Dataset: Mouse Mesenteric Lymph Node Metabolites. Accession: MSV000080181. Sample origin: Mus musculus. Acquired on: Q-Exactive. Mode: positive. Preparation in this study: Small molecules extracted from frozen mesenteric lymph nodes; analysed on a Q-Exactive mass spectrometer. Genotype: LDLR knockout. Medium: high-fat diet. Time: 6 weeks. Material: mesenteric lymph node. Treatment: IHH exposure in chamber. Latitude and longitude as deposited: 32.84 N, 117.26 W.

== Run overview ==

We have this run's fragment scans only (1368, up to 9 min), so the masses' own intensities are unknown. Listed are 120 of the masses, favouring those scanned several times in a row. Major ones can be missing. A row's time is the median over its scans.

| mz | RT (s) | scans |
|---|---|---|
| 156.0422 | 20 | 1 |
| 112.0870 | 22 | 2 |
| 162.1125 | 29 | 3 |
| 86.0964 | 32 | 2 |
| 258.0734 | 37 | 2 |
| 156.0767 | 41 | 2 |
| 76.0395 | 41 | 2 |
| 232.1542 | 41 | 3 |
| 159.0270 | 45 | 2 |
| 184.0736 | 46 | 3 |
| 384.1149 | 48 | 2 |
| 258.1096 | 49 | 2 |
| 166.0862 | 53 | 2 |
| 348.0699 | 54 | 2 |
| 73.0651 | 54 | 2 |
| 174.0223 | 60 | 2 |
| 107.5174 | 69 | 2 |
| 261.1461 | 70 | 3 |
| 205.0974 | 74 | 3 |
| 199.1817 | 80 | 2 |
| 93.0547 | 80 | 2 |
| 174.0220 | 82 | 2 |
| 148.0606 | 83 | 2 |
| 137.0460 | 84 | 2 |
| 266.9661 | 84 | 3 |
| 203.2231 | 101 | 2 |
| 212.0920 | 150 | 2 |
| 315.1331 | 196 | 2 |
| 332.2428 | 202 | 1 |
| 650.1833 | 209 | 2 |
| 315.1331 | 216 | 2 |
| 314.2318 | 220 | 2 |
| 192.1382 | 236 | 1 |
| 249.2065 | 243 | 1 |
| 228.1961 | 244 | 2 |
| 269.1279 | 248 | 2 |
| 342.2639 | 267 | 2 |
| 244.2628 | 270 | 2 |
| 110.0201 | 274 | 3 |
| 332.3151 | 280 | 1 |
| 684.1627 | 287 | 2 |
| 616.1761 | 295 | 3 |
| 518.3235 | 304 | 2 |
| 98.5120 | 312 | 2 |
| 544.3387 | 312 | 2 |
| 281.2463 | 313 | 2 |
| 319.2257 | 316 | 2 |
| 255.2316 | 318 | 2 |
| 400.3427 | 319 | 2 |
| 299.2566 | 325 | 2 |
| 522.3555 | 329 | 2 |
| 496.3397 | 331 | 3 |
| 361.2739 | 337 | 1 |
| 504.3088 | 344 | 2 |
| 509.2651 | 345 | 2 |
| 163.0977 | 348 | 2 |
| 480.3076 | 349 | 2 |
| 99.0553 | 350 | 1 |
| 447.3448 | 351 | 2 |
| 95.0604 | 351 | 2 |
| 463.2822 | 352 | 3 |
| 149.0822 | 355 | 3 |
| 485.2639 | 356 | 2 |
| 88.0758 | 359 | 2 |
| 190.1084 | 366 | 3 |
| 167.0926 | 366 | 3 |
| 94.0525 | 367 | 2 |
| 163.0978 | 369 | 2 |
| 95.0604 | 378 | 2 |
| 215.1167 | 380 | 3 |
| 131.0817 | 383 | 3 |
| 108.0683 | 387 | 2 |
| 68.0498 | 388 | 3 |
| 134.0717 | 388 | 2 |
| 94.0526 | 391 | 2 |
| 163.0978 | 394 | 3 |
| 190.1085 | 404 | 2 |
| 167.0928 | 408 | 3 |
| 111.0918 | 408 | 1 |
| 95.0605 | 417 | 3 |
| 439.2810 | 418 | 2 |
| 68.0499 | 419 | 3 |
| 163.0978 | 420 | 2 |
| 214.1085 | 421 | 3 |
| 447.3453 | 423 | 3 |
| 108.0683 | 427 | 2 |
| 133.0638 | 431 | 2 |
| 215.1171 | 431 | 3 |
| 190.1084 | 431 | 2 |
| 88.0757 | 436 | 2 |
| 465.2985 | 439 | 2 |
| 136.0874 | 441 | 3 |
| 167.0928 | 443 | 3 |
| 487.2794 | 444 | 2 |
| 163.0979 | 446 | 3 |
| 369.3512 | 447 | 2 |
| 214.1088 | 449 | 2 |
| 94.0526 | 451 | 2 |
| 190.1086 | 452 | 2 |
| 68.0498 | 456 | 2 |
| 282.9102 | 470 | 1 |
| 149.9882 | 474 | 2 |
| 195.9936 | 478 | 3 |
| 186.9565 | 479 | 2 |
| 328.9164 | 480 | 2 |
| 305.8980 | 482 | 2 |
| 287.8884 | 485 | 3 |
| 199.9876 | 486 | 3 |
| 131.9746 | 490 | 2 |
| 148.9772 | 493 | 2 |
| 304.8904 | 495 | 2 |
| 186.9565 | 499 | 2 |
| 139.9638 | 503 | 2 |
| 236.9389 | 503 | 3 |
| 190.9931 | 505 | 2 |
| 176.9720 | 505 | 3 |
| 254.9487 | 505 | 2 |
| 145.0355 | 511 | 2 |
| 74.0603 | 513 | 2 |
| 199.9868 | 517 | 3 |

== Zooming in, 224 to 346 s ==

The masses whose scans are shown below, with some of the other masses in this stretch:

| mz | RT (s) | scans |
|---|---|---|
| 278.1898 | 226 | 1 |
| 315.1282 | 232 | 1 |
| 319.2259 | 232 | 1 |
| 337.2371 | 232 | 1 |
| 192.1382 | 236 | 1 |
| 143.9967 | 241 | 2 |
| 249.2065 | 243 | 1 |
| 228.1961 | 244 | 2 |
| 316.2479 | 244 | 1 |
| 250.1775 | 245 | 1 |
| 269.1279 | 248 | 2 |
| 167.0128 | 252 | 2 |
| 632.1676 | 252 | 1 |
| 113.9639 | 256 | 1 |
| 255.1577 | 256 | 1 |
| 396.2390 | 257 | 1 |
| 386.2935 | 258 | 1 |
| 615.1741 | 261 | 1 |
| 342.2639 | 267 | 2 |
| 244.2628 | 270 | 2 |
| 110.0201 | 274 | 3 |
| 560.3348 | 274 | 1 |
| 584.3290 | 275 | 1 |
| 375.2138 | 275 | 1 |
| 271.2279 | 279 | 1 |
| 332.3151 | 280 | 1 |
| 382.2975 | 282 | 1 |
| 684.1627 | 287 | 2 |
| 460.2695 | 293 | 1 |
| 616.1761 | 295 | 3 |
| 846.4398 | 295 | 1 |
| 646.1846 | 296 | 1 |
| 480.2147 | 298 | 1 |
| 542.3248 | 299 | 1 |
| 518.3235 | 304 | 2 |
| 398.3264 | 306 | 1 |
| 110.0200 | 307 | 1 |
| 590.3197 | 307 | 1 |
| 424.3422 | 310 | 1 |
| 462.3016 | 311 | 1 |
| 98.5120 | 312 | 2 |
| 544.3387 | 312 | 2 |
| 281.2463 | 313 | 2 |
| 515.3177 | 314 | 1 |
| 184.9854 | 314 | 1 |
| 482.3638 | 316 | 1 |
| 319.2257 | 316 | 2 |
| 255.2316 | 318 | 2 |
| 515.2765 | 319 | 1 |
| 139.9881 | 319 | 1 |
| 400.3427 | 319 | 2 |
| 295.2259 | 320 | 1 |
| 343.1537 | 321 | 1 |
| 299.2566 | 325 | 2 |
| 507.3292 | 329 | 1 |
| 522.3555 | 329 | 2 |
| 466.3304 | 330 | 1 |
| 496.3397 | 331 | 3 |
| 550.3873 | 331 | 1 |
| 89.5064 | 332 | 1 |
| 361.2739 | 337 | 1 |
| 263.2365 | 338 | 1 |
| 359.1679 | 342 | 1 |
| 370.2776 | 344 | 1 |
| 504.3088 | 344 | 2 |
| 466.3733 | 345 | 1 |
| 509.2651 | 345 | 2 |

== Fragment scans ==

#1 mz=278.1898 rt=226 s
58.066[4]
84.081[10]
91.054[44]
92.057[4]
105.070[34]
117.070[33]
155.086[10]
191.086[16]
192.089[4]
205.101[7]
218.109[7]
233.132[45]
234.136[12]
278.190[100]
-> The ion is C20H24N+. Estimated probability 1.00.
Peak assignments:
m/z 278.190 C20H24N+ precursor
m/z 233.132 C18H17+ (loss of C2H7N)
m/z 218.109 C17H14+•
m/z 205.101 C16H13+ (loss of C4H11N)
m/z 191.086 C15H11+ (loss of C5H13N)
m/z 155.086 C12H11+
m/z 117.070 C9H9+
m/z 105.070 C8H9+
m/z 91.054 C7H7+
m/z 84.081 C5H10N+
m/z 58.066 C3H8N+

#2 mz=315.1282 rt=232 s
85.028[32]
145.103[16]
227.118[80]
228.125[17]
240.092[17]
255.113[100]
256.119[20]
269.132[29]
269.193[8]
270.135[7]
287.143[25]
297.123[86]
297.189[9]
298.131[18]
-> Fragments with one fitting formula: 85.028 C4H5O2+.

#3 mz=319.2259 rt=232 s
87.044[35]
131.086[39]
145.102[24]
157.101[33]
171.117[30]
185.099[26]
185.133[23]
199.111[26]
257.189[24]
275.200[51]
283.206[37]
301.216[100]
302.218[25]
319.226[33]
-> The ion is C20H31O3+. Estimated probability 1.00.
Peak assignments:
m/z 319.226 C20H31O3+ precursor
m/z 301.216 C20H29O2+ (loss of H2O)
m/z 283.206 C20H27O+ (loss of 2 H2O)
m/z 275.200 C18H27O2+ (loss of C2H4O)
m/z 257.189 C18H25O+ (loss of C2H6O2)
m/z 185.133 C14H17+
m/z 171.117 C13H15+
m/z 157.101 C12H13+
m/z 145.102 C11H13+
m/z 131.086 C10H11+
m/z 87.044 C4H7O2+

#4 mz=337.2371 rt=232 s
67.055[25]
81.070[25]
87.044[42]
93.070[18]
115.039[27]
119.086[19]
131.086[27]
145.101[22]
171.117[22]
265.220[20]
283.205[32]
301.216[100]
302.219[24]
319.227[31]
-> The ion is C20H33O4+. Estimated probability 1.00.
Peak assignments:
m/z 319.227 C20H31O3+ (loss of H2O)
m/z 301.216 C20H29O2+ (loss of 2 H2O)
m/z 283.205 C20H27O+ (loss of 3 H2O)
m/z 171.117 C13H15+
m/z 145.101 C11H13+
m/z 131.086 C10H11+
m/z 119.086 C9H11+
m/z 115.039 C5H7O3+
m/z 93.070 C7H9+
m/z 87.044 C4H7O2+
m/z 81.070 C6H9+
m/z 67.055 C5H7+

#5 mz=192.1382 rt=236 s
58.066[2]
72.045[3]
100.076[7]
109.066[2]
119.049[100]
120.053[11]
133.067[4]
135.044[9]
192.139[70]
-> The ion is C12H18NO+. Estimated probability 1.00.
Peak assignments:
m/z 192.139 C12H18NO+ precursor
m/z 119.049 C8H7O+ (loss of C4H11N)
m/z 100.076 C5H10NO+ (loss of C7H8)

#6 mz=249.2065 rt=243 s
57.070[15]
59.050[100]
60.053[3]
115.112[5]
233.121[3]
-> Likely formula C13H28O4 ([M+H]+, ion C13H29O4+). Estimated probability 0.99.
Peak assignments:
m/z 115.112 C7H15O+
m/z 59.050 C3H7O+
m/z 57.070 C4H9+
Candidates for C13H28O4 [M+H]+, with the chance of each:
Tri(propylene glycol) butyl ether, CCCCOCC(C)OCC(C)OCC(C)O, p=0.11
2-[2-(2-butoxypropoxy)propoxy]propan-1-ol, CCCCOC(C)COC(C)COC(C)CO, p=0.04
3-[3-(3-butoxypropoxy)propoxy]propan-1-ol, CCCCOCCCOCCCOCCCO, p=0.03
none of these, p=0.82

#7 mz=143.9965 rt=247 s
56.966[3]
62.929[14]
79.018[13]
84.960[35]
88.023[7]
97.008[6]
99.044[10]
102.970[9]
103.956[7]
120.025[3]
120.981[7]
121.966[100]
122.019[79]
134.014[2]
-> Reads as inorganic or metal-containing ion. This scan alone may not settle the call. Estimated probability 0.67.

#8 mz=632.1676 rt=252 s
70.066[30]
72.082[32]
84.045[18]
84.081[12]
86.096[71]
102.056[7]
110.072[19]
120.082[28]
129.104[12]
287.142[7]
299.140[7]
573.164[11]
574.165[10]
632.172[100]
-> Fragments with one fitting formula: 129.104 C6H13N2O+, 102.056 C4H8NO2+, 86.096 C5H12N+, 84.081 C5H10N+, 84.045 C4H6NO+, 72.082 C4H10N+, 70.066 C4H8N+. Possible markers: 86.096 (leucine or isoleucine immonium), 84.081 (lysine or pipecolate immonium), 84.045 (glutamate or glutamine fragment).

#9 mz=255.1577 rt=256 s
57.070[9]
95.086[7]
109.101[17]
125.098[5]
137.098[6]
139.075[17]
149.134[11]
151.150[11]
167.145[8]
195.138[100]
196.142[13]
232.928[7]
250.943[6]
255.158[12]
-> Likely formula C14H22O4 ([M+H]+, ion C14H23O4+). This scan alone may not settle the call. Estimated probability 0.78.
Peak assignments:
m/z 255.158 C14H23O4+ precursor
m/z 195.138 C12H19O2+ (loss of C2H4O2)
m/z 139.075 C8H11O2+
m/z 109.101 C8H13+
m/z 95.086 C7H11+
m/z 57.070 C4H9+

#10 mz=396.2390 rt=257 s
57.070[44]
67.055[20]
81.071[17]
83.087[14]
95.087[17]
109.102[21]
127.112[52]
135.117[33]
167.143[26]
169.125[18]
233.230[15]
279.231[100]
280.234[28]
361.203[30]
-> Likely formula C18H34O6S ([M+NH4]+, ion C18H38NO6S+). This scan alone may not settle the call. Estimated probability 0.71.
Peak assignments:
m/z 361.203 C18H33O5S+ (loss of H2O + NH3)
m/z 167.143 C11H19O+
m/z 135.117 C10H15+
m/z 127.112 C8H15O+
m/z 109.102 C8H13+
m/z 95.087 C7H11+
m/z 83.087 C6H11+
m/z 81.071 C6H9+
m/z 67.055 C5H7+
m/z 57.070 C4H9+

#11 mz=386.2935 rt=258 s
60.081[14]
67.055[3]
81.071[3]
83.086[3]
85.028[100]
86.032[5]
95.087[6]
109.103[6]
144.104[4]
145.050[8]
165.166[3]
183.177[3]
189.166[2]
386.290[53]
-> Tentative composition C21H40NO5+. Estimated probability 0.75.
Peak assignments:
m/z 386.290 C21H40NO5+ precursor
m/z 145.050 C6H9O4+
m/z 95.087 C7H11+
m/z 85.028 C4H5O2+
m/z 60.081 C3H10N+

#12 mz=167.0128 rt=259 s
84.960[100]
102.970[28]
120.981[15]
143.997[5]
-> Reads as inorganic or metal-containing ion. Estimated probability 0.80.

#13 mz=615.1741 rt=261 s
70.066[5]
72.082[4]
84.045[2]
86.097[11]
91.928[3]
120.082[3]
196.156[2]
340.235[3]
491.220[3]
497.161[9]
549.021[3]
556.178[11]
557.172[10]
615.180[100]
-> Fragments with one fitting formula: 120.082 C8H10N+, 86.097 C5H12N+, 84.045 C4H6NO+, 72.082 C4H10N+, 70.066 C4H8N+. Possible markers: 120.082 (phenylalanine immonium), 86.097 (leucine or isoleucine immonium), 84.045 (glutamate or glutamine fragment).

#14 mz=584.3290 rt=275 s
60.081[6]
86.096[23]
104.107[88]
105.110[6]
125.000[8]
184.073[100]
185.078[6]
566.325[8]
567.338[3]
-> Tentatively the lipid LPC 22:6;O (C30H50NO8P, [M+H]+). Estimated probability 0.59.
Peak assignments:
m/z 566.325 C30H49NO7P+ (loss of H2O)
m/z 184.073 C5H15NO4P+
m/z 125.000 C2H6O4P+
m/z 104.107 C5H14NO+
m/z 86.096 C5H12N+
m/z 60.081 C3H10N+

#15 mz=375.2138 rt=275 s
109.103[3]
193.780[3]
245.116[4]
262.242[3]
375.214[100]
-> The ion is C20H32NaO5+. This scan alone may not settle the call.

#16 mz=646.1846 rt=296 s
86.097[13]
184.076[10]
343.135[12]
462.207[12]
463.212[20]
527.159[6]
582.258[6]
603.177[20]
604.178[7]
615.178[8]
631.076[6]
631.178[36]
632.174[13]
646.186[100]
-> Mass differences fit HNCO to 603.177. Fragments with one fitting formula: 86.097 C5H12N+.

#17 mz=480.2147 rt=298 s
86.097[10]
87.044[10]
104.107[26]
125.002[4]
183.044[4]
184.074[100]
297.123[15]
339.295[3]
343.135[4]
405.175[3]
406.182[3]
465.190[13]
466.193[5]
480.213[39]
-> Fragments with one fitting formula: 104.107 C5H14NO+, 87.044 C4H7O2+, 86.097 C5H12N+. Possible markers: 104.107 (choline).

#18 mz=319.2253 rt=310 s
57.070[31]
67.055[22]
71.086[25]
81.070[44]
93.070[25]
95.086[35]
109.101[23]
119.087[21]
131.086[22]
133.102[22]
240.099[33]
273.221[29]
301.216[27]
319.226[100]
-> Mass differences fit H2O to 301.216, CH2O2 to 273.221. Fragments with one fitting formula: 133.102 C10H13+, 131.086 C10H11+, 109.101 C8H13+, 95.086 C7H11+, 93.070 C7H9+, 81.070 C6H9+, 71.086 C5H11+, 67.055 C5H7+, 57.070 C4H9+.

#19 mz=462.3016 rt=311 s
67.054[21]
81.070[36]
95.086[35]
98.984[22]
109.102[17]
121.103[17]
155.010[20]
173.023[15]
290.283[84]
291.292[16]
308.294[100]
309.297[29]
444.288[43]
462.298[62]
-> Probably LPE O-18:3, C23H44NO6P, as [M+H]+. Estimated probability 0.84.
Peak assignments:
m/z 462.298 C23H45NO6P+ precursor
m/z 444.288 C23H43NO5P+ (loss of H2O)
m/z 308.294 C20H38NO+
m/z 290.283 C20H36N+
m/z 155.010 C3H8O5P+
m/z 109.102 C8H13+
m/z 98.984 H4O4P+
m/z 95.086 C7H11+
m/z 81.070 C6H9+
m/z 67.054 C5H7+

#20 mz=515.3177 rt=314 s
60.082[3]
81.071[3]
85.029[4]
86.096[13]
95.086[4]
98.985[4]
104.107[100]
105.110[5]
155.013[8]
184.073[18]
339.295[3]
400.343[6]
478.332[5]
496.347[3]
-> Fragments with one fitting formula: 104.107 C5H14NO+, 86.096 C5H12N+. Possible markers: 104.107 (choline).

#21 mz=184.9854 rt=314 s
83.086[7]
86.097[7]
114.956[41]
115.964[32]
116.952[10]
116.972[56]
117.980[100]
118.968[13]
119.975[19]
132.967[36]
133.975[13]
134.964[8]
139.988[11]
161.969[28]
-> Reads as inorganic or metal-containing ion. Estimated probability 0.80.

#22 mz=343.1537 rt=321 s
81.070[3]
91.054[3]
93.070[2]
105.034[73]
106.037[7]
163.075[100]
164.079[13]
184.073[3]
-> Tentatively Di(propylene glycol) dibenzoate, CC(COCC(C)OC(=O)c1ccccc1)OC(=O)c1ccccc1 (C20H22O5, [M+H]+). Estimated probability 0.60. Class: Benzene and substituted derivatives.
Peak assignments:
m/z 163.075 C10H11O2+
m/z 105.034 C7H5O+
Candidates for C20H22O5 [M+H]+, with the chance of each:
Di(propylene glycol) dibenzoate, CC(COCC(C)OC(=O)c1ccccc1)OC(=O)c1ccccc1, p=0.60
2-(2-benzoyloxypropoxy)propyl benzoate, CC(COC(=O)c1ccccc1)OCC(C)OC(=O)c1ccccc1, p=0.11
3-(3-benzoyloxypropoxy)propyl benzoate, O=C(OCCCOCCCOC(=O)c1ccccc1)c1ccccc1, p=0.10
2-(1-benzoyloxypropan-2-yloxy)propyl benzoate, CC(COC(=O)c1ccccc1)OC(C)COC(=O)c1ccccc1, p=0.09
none of these, p=0.10

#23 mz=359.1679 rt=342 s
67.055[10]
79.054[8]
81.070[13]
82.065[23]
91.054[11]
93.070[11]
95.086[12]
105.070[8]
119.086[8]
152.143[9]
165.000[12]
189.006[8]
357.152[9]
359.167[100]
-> Fragments with one fitting formula: 152.143 C10H18N+, 119.086 C9H11+, 105.070 C8H9+, 95.086 C7H11+, 93.070 C7H9+, 91.054 C7H7+, 82.065 C5H8N+, 81.070 C6H9+, 79.054 C6H7+, 67.055 C5H7+. Possible markers: 91.054 (benzyl or tropylium).

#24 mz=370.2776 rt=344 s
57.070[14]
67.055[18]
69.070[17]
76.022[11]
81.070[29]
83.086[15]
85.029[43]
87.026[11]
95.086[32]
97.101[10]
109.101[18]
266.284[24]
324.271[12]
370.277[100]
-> Mass differences fit CH2O2 to 324.271. Ranked ion formulas (unconfirmed): C21H40NO2S+ 0.84. If right, neutral C21H39NO2S, [M+H]+. Assuming C21H40NO2S+: assigned ions: 324.271 C20H38NS+, 266.284 C18H36N+, 109.101 C8H13+, 97.101 C7H13+, 95.086 C7H11+, 87.026 C4H7S+, 85.029 C4H5O2+, 83.086 C6H11+, 81.070 C6H9+, 76.022 C2H6NS+, 69.070 C5H9+, 67.055 C5H7+, 57.070 C4H9+.

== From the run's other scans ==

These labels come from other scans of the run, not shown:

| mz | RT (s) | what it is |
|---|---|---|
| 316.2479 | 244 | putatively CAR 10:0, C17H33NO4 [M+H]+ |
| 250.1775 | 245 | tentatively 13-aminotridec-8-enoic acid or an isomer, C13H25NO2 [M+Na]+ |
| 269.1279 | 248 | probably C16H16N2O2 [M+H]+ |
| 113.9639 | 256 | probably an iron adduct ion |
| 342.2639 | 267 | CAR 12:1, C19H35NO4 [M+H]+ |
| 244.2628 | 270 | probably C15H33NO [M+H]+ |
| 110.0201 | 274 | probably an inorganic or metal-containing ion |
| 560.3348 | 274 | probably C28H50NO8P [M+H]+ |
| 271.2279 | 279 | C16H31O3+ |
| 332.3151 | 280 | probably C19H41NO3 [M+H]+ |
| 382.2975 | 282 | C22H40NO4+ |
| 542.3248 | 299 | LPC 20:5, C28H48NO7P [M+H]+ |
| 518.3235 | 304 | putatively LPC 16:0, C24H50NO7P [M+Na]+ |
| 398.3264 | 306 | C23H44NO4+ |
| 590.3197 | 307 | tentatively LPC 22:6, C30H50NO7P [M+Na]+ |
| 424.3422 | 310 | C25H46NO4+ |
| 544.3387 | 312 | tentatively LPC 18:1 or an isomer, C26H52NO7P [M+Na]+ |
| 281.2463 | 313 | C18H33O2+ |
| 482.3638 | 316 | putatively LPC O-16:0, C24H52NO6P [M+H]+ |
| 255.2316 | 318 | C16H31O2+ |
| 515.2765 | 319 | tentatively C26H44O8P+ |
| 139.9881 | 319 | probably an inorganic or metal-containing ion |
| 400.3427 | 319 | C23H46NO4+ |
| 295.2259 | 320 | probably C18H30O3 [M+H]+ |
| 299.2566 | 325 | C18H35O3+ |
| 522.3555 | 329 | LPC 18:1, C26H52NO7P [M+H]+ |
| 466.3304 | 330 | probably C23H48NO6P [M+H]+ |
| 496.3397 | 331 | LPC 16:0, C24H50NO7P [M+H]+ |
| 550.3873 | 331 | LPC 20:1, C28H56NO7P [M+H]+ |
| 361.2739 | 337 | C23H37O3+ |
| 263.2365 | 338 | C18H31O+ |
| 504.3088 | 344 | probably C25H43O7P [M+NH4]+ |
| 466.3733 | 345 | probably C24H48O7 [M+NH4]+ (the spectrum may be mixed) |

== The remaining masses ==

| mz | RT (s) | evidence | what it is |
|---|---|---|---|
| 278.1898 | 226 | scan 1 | C20H24N+ |
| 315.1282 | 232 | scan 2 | not assigned |
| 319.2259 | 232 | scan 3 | C20H31O3+ |
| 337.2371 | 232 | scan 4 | C20H33O4+ |
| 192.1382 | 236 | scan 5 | C12H18NO+ |
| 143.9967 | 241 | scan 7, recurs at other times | probably an inorganic or metal-containing ion (perhaps background, or a peak's tail) |
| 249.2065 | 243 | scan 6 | probably C13H28O4 [M+H]+ |
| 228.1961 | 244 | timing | probably [M+H]+ of the molecule that gives 250.1775 (tentatively 13-aminotridec-8-enoic acid or an isomer) |
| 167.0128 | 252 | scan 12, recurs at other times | probably an inorganic or metal-containing ion (perhaps background, or a peak's tail) |
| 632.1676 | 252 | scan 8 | not assigned |
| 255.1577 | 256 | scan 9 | probably C14H22O4 [M+H]+ |
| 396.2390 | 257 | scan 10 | probably C18H34O6S [M+NH4]+ |
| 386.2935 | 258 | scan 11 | tentatively C21H40NO5+ |
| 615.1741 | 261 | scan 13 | not assigned |
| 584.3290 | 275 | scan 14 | tentatively LPC 22:6;O, C30H50NO8P [M+H]+ |
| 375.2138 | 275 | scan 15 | probably C20H32NaO5+ |
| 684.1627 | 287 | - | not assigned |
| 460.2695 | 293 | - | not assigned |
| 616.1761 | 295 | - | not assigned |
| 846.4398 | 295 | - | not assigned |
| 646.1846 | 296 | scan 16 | not assigned |
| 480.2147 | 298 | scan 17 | not assigned |
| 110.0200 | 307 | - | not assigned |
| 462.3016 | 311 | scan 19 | likely LPE O-18:3, C23H44NO6P [M+H]+ |
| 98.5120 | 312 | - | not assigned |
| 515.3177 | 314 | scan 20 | not assigned |
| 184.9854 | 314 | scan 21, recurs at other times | probably an inorganic or metal-containing ion (perhaps background, or a peak's tail) |
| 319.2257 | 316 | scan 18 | not assigned |
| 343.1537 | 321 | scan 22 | tentatively Di(propylene glycol) dibenzoate, C20H22O5 [M+H]+, usually a lab contaminant |
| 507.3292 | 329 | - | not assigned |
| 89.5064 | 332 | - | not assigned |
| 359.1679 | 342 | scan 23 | not assigned |
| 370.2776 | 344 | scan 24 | not assigned |
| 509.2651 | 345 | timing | probably [M+Na]+ of the molecule that gives 504.3088 (C25H43O7P) |

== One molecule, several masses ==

- At 245 s, 2 masses probably come from one molecule, tentatively 13-aminotridec-8-enoic acid or an isomer (C13H25NO2): 250.1775 [M+Na]+ and 228.1961 [M+H]+.
- At 344 s, 2 masses probably come from one molecule, C25H43O7P: 504.3088 [M+NH4]+ and 509.2651 [M+Na]+.